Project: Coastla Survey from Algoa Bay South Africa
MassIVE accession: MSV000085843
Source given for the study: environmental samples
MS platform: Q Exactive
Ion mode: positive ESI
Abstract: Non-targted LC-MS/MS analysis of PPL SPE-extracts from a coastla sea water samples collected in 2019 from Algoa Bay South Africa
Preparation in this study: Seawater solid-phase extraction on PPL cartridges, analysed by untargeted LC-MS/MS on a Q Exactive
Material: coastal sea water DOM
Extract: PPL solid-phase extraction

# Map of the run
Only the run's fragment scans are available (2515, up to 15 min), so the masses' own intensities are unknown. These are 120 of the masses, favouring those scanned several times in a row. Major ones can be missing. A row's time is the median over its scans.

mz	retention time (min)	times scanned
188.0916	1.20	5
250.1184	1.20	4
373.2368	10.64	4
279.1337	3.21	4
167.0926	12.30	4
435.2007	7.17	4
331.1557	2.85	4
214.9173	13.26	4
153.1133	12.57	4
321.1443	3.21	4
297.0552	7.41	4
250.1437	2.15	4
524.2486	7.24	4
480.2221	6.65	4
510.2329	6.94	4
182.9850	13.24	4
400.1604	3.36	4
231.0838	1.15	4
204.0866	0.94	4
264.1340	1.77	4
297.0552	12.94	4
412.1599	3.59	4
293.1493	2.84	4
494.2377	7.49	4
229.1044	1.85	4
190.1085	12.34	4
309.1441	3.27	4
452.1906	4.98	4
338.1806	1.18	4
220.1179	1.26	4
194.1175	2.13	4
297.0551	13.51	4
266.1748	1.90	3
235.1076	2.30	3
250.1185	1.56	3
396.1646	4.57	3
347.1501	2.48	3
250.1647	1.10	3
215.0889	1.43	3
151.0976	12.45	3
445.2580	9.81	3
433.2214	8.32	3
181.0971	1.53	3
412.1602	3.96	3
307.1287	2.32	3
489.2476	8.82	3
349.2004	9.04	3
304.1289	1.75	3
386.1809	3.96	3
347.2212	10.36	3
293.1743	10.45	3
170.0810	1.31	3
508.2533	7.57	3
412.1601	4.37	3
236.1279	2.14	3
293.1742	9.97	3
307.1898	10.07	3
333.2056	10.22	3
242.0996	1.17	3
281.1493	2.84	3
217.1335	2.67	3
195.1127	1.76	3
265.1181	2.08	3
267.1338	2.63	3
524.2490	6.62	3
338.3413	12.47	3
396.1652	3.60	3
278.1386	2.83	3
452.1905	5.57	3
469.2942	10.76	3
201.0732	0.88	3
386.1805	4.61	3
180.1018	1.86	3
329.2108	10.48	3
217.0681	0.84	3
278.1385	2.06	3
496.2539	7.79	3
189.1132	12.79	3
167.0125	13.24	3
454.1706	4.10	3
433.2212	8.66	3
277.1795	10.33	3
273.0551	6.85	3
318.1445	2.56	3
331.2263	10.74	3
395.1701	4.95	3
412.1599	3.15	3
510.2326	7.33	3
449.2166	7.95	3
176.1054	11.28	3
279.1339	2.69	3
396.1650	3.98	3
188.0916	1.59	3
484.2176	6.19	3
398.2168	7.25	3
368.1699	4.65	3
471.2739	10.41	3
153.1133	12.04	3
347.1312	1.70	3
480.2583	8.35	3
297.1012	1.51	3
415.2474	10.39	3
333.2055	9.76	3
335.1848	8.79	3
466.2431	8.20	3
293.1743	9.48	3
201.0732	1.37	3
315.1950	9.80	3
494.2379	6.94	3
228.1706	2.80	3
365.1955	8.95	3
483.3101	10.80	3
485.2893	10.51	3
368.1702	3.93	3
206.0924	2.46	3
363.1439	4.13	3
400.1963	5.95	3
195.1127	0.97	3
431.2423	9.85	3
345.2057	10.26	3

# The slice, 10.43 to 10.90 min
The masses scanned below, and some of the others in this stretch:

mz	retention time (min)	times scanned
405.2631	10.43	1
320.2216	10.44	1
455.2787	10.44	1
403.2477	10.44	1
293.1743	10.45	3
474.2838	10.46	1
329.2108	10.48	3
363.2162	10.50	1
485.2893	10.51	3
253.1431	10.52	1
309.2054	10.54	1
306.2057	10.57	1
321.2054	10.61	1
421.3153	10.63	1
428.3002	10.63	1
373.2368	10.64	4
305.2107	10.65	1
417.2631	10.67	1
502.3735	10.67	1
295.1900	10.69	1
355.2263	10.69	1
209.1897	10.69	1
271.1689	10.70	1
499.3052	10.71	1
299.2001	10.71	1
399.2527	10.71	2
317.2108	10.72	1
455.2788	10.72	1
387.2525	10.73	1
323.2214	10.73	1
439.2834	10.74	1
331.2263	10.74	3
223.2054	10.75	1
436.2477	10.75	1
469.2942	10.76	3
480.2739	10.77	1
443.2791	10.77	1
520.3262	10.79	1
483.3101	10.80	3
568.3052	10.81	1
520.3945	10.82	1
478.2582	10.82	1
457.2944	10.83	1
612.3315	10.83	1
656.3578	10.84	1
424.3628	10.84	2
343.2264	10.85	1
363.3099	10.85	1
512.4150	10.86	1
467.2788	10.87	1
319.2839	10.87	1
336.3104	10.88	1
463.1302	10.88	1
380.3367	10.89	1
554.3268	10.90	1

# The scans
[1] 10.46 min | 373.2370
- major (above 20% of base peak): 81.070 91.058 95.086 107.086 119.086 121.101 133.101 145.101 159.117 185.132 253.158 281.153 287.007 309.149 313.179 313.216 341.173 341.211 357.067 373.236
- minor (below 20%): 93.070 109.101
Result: Composition C23H33O4+; not identified further.
Peaks:
  81.070 C6H9+
  93.070 C7H9+
  95.086 C7H11+
  107.086 C8H11+
  109.101 C8H13+
  119.086 C9H11+
  185.132 C14H17+
  253.158 C18H21O+
  313.179 C20H25O3+ loss of C3H8O
  313.216 C21H29O2+ loss of C2H4O2
  341.211 C22H29O3+ loss of CH4O
  373.236 C23H33O4+ (precursor)

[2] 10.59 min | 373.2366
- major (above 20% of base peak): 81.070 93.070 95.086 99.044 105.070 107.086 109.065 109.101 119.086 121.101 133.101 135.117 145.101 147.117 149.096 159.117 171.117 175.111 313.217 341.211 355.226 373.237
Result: Likely formula C23H32O4 ([M+H]+, ion C23H33O4+).
Peaks:
  81.070 C6H9+
  93.070 C7H9+
  95.086 C7H11+
  99.044 C5H7O2+
  105.070 C8H9+
  107.086 C8H11+
  109.065 C7H9O+
  109.101 C8H13+
  119.086 C9H11+
  135.117 C10H15+
  147.117 C11H15+
  171.117 C13H15+
  175.111 C12H15O+
  313.217 C21H29O2+ loss of C2H4O2
  341.211 C22H29O3+ loss of CH4O
  373.237 C23H33O4+ (precursor)

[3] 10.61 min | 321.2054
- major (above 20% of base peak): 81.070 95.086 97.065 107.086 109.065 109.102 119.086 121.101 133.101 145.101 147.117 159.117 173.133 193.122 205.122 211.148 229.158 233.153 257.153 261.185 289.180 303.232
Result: Likely formula C19H28O4 ([M+H]+, ion C19H29O4+).
Peaks:
  81.070 C6H9+
  95.086 C7H11+
  97.065 C6H9O+
  107.086 C8H11+
  109.065 C7H9O+
  109.102 C8H13+
  119.086 C9H11+
  147.117 C11H15+
  173.133 C13H17+
  193.122 C12H17O2+
  205.122 C13H17O2+
  211.148 C16H19+
  233.153 C15H21O2+ loss of C4H8O2
  261.185 C17H25O2+ loss of C2H4O2
  289.180 C18H25O3+ loss of CH4O

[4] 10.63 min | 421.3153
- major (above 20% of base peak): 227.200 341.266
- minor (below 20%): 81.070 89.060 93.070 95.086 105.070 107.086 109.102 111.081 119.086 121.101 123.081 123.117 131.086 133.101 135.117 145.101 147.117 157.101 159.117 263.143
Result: Likely formula C22H44O7 ([M+H]+, ion C22H45O7+). Likely class: Fatty Acyls. A better scan would help confirm this.
Ranked candidates for C22H44O7 [M+H]+:
  CCCCCCCCCCCC(=O)OCCOCCOCCOCCOCCO: 40%
  something else: 60%
Peaks:
  81.070 C6H9+
  89.060 C4H9O2+
  93.070 C7H9+
  95.086 C7H11+
  105.070 C8H9+
  107.086 C8H11+
  109.102 C8H13+
  111.081 C7H11O+
  119.086 C9H11+
  123.117 C9H15+
  131.086 C10H11+
  135.117 C10H15+
  147.117 C11H15+
  227.200 C14H27O2+

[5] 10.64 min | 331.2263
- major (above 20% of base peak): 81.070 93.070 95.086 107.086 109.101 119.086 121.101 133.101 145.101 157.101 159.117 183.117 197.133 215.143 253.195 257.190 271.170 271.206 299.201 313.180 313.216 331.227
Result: Composition C21H31O3+; not identified further.
Peaks:
  81.070 C6H9+
  93.070 C7H9+
  95.086 C7H11+
  107.086 C8H11+
  109.101 C8H13+
  119.086 C9H11+
  183.117 C14H15+
  197.133 C15H17+
  215.143 C15H19O+
  253.195 C19H25+ loss of C2H6O3
  271.170 C18H23O2+ loss of C3H8O
  271.206 C19H27O+ loss of C2H4O2
  299.201 C20H27O2+ loss of CH4O
  313.216 C21H29O2+ loss of H2O
  331.227 C21H31O3+ (precursor)

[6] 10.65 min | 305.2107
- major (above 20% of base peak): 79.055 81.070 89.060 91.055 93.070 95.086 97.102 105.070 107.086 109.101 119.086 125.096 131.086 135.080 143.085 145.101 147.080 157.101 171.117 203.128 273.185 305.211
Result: Composition C19H29O3+; not identified further.
Peaks:
  79.055 C6H7+
  81.070 C6H9+
  91.055 C7H7+
  93.070 C7H9+
  95.086 C7H11+
  97.102 C7H13+
  105.070 C8H9+
  107.086 C8H11+
  109.101 C8H13+
  119.086 C9H11+
  125.096 C8H13O+
  131.086 C10H11+
  143.085 C11H11+
  147.080 C10H11O+
  171.117 C13H15+
  273.185 C18H25O2+ loss of CH4O
  305.211 C19H29O3+ (precursor)

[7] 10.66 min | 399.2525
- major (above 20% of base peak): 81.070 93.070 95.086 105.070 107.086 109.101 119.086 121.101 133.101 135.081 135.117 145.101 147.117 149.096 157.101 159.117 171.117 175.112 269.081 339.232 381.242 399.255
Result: Composition C25H35O4+; not identified further.
Peaks:
  81.070 C6H9+
  93.070 C7H9+
  95.086 C7H11+
  105.070 C8H9+
  107.086 C8H11+
  109.101 C8H13+
  119.086 C9H11+
  135.117 C10H15+
  147.117 C11H15+
  171.117 C13H15+
  175.112 C12H15O+
  339.232 C23H31O2+ loss of C2H4O2
  381.242 C25H33O3+ loss of H2O
  399.255 C25H35O4+ (precursor)

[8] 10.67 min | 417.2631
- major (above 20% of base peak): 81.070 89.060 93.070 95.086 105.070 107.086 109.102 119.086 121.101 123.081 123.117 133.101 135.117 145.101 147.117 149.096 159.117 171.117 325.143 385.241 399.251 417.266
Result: Composition C25H37O5+; not identified further.
Peaks:
  81.070 C6H9+
  93.070 C7H9+
  95.086 C7H11+
  105.070 C8H9+
  107.086 C8H11+
  109.102 C8H13+
  119.086 C9H11+
  123.117 C9H15+
  135.117 C10H15+
  147.117 C11H15+
  171.117 C13H15+
  417.266 C25H37O5+ (precursor)

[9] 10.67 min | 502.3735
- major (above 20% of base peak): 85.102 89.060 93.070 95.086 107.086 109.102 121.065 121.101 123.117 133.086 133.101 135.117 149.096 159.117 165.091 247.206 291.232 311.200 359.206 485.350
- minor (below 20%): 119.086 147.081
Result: Composition C27H52NO7+; not identified further.
Peaks:
  85.102 C6H13+
  93.070 C7H9+
  95.086 C7H11+
  107.086 C8H11+
  109.102 C8H13+
  119.086 C9H11+
  121.065 C8H9O+
  123.117 C9H15+
  135.117 C10H15+
  147.081 C10H11O+
  165.091 C10H13O2+
  247.206 C17H27O+
  359.206 C18H31O7+
  485.350 C27H49O7+ loss of NH3

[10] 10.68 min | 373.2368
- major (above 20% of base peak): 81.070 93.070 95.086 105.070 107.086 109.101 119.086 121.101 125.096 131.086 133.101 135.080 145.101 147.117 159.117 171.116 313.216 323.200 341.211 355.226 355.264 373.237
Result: Likely formula C23H32O4 ([M+H]+, ion C23H33O4+).
Peaks:
  81.070 C6H9+
  93.070 C7H9+
  95.086 C7H11+
  105.070 C8H9+
  107.086 C8H11+
  109.101 C8H13+
  119.086 C9H11+
  125.096 C8H13O+
  131.086 C10H11+
  147.117 C11H15+
  171.116 C13H15+
  313.216 C21H29O2+ loss of C2H4O2
  323.200 C22H27O2+
  341.211 C22H29O3+ loss of CH4O
  373.237 C23H33O4+ (precursor)

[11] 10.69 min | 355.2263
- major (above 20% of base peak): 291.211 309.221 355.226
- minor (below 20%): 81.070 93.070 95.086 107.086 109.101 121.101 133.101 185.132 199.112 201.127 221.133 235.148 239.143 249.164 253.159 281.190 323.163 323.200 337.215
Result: Composition C23H31O3+; not identified further.
Peaks:
  81.070 C6H9+
  93.070 C7H9+
  95.086 C7H11+
  107.086 C8H11+
  109.101 C8H13+
  185.132 C14H17+
  199.112 C14H15O+
  201.127 C14H17O+
  221.133 C17H17+
  235.148 C18H19+
  239.143 C17H19O+
  249.164 C19H21+
  253.159 C18H21O+
  281.190 C20H25O+ loss of C3H6O2
  291.211 C22H27+ loss of CH2O2 + H2O
  309.221 C22H29O+ loss of CH2O2
  323.200 C22H27O2+ loss of CH4O
  355.226 C23H31O3+ (precursor)

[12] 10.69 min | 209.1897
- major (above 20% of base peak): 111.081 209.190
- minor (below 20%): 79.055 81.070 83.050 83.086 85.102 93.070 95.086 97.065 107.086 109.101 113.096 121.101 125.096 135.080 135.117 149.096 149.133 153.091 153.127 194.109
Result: Composition C14H25O+; not identified further.
Peaks:
  79.055 C6H7+
  81.070 C6H9+
  83.050 C5H7O+
  83.086 C6H11+
  85.102 C6H13+
  93.070 C7H9+
  95.086 C7H11+
  97.065 C6H9O+
  107.086 C8H11+
  109.101 C8H13+
  111.081 C7H11O+ loss of C7H14
  113.096 C7H13O+ loss of C7H12
  125.096 C8H13O+ loss of C6H12
  135.117 C10H15+ loss of C4H10O
  149.133 C11H17+ loss of C3H8O
  153.127 C10H17O+ loss of C4H8
  209.190 C14H25O+ (precursor)

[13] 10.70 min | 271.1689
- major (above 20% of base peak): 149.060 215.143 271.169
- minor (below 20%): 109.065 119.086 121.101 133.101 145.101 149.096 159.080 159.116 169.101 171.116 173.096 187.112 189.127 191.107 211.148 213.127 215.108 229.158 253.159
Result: Composition C18H23O2+; not identified further.
Peaks:
  109.065 C7H9O+
  119.086 C9H11+
  149.060 C9H9O2+
  159.080 C11H11O+
  169.101 C13H13+
  171.116 C13H15+
  189.127 C13H17O+ loss of C5H6O
  191.107 C12H15O2+ loss of C6H8
  211.148 C16H19+ loss of C2H4O2
  213.127 C15H17O+ loss of C3H6O
  215.108 C14H15O2+ loss of C4H8
  215.143 C15H19O+ loss of C3H4O
  229.158 C16H21O+ loss of C2H2O
  253.159 C18H21O+ loss of H2O
  271.169 C18H23O2+ (precursor)

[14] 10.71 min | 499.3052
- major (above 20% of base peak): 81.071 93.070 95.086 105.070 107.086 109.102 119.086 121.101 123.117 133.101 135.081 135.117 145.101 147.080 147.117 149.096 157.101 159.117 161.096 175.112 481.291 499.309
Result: Composition C30H43O6+; not identified further.
Peaks:
  81.071 C6H9+
  93.070 C7H9+
  95.086 C7H11+
  105.070 C8H9+
  107.086 C8H11+
  109.102 C8H13+
  119.086 C9H11+
  123.117 C9H15+
  135.117 C10H15+
  147.080 C10H11O+
  147.117 C11H15+
  175.112 C12H15O+
  499.309 C30H43O6+ (precursor)

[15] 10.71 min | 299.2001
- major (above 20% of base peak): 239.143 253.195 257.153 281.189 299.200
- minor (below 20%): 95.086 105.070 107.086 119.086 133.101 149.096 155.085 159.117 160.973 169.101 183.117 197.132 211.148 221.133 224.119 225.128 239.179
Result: Composition C20H27O2+; not identified further.
Peaks:
  95.086 C7H11+
  105.070 C8H9+
  107.086 C8H11+
  119.086 C9H11+
  155.085 C12H11+
  169.101 C13H13+
  183.117 C14H15+
  197.132 C15H17+
  211.148 C16H19+ loss of C4H8O2
  221.133 C17H17+
  224.119 C16H16O+•
  225.128 C16H17O+ loss of C4H10O
  239.143 C17H19O+ loss of C3H8O
  253.195 C19H25+ loss of CH2O2
  257.153 C17H21O2+ loss of C3H6
  299.200 C20H27O2+ (precursor)

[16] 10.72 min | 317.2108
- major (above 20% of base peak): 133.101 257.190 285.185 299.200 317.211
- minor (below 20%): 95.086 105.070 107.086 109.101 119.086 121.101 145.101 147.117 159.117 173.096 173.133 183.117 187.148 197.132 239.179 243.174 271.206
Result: Composition C20H29O3+; not identified further.
Peaks:
  95.086 C7H11+
  105.070 C8H9+
  107.086 C8H11+
  109.101 C8H13+
  119.086 C9H11+
  147.117 C11H15+
  173.133 C13H17+
  183.117 C14H15+
  187.148 C14H19+
  197.132 C15H17+
  239.179 C18H23+ loss of C2H6O3
  243.174 C17H23O+ loss of C3H6O2
  257.190 C18H25O+ loss of C2H4O2
  271.206 C19H27O+ loss of CH2O2
  285.185 C19H25O2+ loss of CH4O
  299.200 C20H27O2+ loss of H2O
  317.211 C20H29O3+ (precursor)

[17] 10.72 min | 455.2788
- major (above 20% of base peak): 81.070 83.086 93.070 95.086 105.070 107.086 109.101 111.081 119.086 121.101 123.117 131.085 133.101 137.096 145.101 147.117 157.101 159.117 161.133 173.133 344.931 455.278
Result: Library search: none. No confident formula. Fragments with one fitting formula: 173.133 C13H17+, 161.133 C12H17+, 147.117 C11H15+, 137.096 C9H13O+, 131.085 C10H11+, 123.117 C9H15+, 119.086 C9H11+, 111.081 C7H11O+, 109.101 C8H13+, 107.086 C8H11+, 105.070 C8H9+, 95.086 C7H11+, 93.070 C7H9+, 83.086 C6H11+, 81.070 C6H9+.

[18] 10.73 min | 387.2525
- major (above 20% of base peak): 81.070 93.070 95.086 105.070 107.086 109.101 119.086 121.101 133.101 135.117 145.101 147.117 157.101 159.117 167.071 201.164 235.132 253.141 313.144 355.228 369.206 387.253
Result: Composition C24H35O4+; not identified further.
Peaks:
  81.070 C6H9+
  93.070 C7H9+
  95.086 C7H11+
  105.070 C8H9+
  107.086 C8H11+
  109.101 C8H13+
  119.086 C9H11+
  135.117 C10H15+
  147.117 C11H15+
  167.071 C9H11O3+
  201.164 C15H21+
  355.228 C23H31O3+ loss of CH4O
  387.253 C24H35O4+ (precursor)

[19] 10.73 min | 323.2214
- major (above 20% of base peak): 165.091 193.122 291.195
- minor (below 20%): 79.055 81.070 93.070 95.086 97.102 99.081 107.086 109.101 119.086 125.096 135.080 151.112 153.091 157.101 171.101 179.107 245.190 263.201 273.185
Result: Likely formula C19H30O4 ([M+H]+, ion C19H31O4+).
Peaks:
  79.055 C6H7+
  81.070 C6H9+
  93.070 C7H9+
  95.086 C7H11+
  97.102 C7H13+
  99.081 C6H11O+
  107.086 C8H11+
  109.101 C8H13+
  119.086 C9H11+
  125.096 C8H13O+
  151.112 C10H15O+
  153.091 C9H13O2+
  165.091 C10H13O2+
  171.101 C9H15O3+
  179.107 C11H15O2+
  193.122 C12H17O2+
  245.190 C17H25O+ loss of C2H6O3
  263.201 C17H27O2+ loss of C2H4O2
  273.185 C18H25O2+
  291.195 C18H27O3+ loss of CH4O

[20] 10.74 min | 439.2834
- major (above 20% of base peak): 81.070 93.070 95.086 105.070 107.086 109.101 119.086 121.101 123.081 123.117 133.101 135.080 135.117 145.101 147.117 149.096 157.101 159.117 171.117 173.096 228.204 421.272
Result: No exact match. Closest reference: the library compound, CC1(C(=O)O)CCC2(C)CCC3(C)C(=C2C1)CC(=O)C1C2(C)CCC(=O)C(C)(C)C2CCC13C ([M+H]+ 469.3312), shifted by -30.0470 (-C2H6). Likely C28H38O4, observed as [M+H]+. The link is tentative.
Peaks:
  81.070 C6H9+
  93.070 C7H9+
  95.086 C7H11+
  105.070 C8H9+
  107.086 C8H11+
  109.101 C8H13+
  119.086 C9H11+
  123.117 C9H15+
  135.117 C10H15+
  147.117 C11H15+
  171.117 C13H15+

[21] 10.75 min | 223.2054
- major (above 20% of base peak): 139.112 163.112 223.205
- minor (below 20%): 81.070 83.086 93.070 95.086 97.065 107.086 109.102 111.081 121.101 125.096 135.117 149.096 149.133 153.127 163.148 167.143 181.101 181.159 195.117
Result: Likely formula C15H26O ([M+H]+, ion C15H27O+).
Peaks:
  81.070 C6H9+
  83.086 C6H11+
  93.070 C7H9+
  95.086 C7H11+
  97.065 C6H9O+
  107.086 C8H11+
  109.102 C8H13+
  111.081 C7H11O+
  125.096 C8H13O+ loss of C7H14
  135.117 C10H15+ loss of C5H12O
  139.112 C9H15O+ loss of C6H12
  149.133 C11H17+ loss of C4H10O
  153.127 C10H17O+ loss of C5H10
  163.148 C12H19+ loss of C3H8O
  167.143 C11H19O+ loss of C4H8
  181.159 C12H21O+ loss of C3H6
  223.205 C15H27O+ (precursor)

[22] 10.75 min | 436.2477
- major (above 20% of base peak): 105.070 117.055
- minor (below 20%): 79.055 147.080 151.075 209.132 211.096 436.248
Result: Composition C27H34NO4+; not identified further.
Peaks:
  105.070 C8H9+
  117.055 C5H9O3+
  147.080 C10H11O+
  211.096 C11H15O4+
  436.248 C27H34NO4+ (precursor)

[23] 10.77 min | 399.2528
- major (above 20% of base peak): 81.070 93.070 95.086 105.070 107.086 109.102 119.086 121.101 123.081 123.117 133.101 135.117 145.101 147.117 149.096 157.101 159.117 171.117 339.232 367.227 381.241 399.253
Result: Composition C25H35O4+; not identified further.
Peaks:
  81.070 C6H9+
  93.070 C7H9+
  95.086 C7H11+
  105.070 C8H9+
  107.086 C8H11+
  109.102 C8H13+
  119.086 C9H11+
  123.117 C9H15+
  135.117 C10H15+
  147.117 C11H15+
  171.117 C13H15+
  339.232 C23H31O2+ loss of C2H4O2
  367.227 C24H31O3+ loss of CH4O
  399.253 C25H35O4+ (precursor)

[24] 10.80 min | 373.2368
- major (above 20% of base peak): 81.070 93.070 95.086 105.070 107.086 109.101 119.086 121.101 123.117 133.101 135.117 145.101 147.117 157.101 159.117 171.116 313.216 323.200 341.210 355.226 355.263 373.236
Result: Likely formula C23H32O4 ([M+H]+, ion C23H33O4+).
Peaks:
  81.070 C6H9+
  93.070 C7H9+
  95.086 C7H11+
  105.070 C8H9+
  107.086 C8H11+
  109.101 C8H13+
  119.086 C9H11+
  123.117 C9H15+
  135.117 C10H15+
  147.117 C11H15+
  171.116 C13H15+
  313.216 C21H29O2+ loss of C2H4O2
  323.200 C22H27O2+
  373.236 C23H33O4+ (precursor)

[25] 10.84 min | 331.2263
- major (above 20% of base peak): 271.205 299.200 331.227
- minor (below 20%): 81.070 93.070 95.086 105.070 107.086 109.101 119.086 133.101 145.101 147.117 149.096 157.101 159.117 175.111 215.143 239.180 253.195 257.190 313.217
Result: Composition C21H31O3+; not identified further.
Peaks:
  81.070 C6H9+
  93.070 C7H9+
  95.086 C7H11+
  105.070 C8H9+
  107.086 C8H11+
  109.101 C8H13+
  119.086 C9H11+
  147.117 C11H15+
  175.111 C12H15O+
  215.143 C15H19O+
  239.180 C18H23+ loss of C3H8O3
  253.195 C19H25+ loss of C2H6O3
  257.190 C18H25O+ loss of C3H6O2
  271.205 C19H27O+ loss of C2H4O2
  313.217 C21H29O2+ loss of H2O
  331.227 C21H31O3+ (precursor)

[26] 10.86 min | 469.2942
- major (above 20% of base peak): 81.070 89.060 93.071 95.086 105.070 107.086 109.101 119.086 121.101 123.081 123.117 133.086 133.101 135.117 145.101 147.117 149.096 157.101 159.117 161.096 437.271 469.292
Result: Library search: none. No confident formula. Fragments with one fitting formula: 147.117 C11H15+, 135.117 C10H15+, 123.117 C9H15+, 119.086 C9H11+, 109.101 C8H13+, 107.086 C8H11+, 105.070 C8H9+, 95.086 C7H11+, 93.071 C7H9+, 89.060 C4H9O2+, 81.070 C6H9+. Often a marker: 89.060 (polyethylene glycol unit); isomers are possible.

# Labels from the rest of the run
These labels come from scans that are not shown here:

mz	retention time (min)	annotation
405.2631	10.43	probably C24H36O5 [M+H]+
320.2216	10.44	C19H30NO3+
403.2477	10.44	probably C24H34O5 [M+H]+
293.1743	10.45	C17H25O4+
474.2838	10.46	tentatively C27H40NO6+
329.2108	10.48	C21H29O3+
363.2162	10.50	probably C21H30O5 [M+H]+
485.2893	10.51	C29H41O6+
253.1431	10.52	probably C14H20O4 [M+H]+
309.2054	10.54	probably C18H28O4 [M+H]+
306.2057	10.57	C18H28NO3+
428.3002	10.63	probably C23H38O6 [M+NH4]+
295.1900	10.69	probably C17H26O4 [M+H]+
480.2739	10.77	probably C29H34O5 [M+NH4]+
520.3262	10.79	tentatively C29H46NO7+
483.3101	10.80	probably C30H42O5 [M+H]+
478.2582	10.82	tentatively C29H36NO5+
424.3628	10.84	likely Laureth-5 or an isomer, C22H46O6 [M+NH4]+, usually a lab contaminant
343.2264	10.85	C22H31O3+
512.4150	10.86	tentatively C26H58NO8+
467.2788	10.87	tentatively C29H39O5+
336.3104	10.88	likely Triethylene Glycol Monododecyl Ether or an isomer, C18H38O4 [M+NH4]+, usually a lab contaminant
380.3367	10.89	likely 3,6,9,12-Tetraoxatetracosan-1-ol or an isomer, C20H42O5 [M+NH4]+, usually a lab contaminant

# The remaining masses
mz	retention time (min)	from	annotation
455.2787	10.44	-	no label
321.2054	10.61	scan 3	probably C19H28O4 [M+H]+
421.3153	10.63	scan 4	probably C22H44O7 [M+H]+
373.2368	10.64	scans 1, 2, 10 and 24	probably C23H32O4 [M+H]+
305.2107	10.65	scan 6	C19H29O3+
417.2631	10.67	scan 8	C25H37O5+
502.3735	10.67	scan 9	C27H52NO7+
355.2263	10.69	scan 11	C23H31O3+
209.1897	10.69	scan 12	C14H25O+
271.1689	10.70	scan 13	C18H23O2+
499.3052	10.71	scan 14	C30H43O6+
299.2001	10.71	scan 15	C20H27O2+
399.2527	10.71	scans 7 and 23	C25H35O4+
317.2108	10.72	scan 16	C20H29O3+
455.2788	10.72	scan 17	no label
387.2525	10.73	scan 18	C24H35O4+
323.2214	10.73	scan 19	probably C19H30O4 [M+H]+
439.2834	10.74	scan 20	probably C28H38O4 [M+H]+
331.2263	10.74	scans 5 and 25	C21H31O3+
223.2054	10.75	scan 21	probably C15H26O [M+H]+
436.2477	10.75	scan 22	C27H34NO4+
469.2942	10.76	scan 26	no label
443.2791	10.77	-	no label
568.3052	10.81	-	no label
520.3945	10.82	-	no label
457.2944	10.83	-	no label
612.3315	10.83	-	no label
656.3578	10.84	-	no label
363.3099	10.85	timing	probably [M+H]+ of the molecule that gives 380.3367 (likely 3,6,9,12-Tetraoxatetracosan-1-ol or an isomer), usually a lab contaminant
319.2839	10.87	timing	probably [M+H]+ of the molecule that gives 336.3104 (likely Triethylene Glycol Monododecyl Ether or an isomer), usually a lab contaminant
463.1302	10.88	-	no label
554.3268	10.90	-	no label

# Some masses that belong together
- At 10.88 min, 2 masses probably come from one molecule, likely Triethylene Glycol Monododecyl Ether or an isomer (C18H38O4), usually a lab contaminant: 336.3104 [M+NH4]+ and 319.2839 [M+H]+.
- At 10.89 min, 2 masses probably come from one molecule, likely 3,6,9,12-Tetraoxatetracosan-1-ol or an isomer (C20H42O5), usually a lab contaminant: 380.3367 [M+NH4]+ and 363.3099 [M+H]+.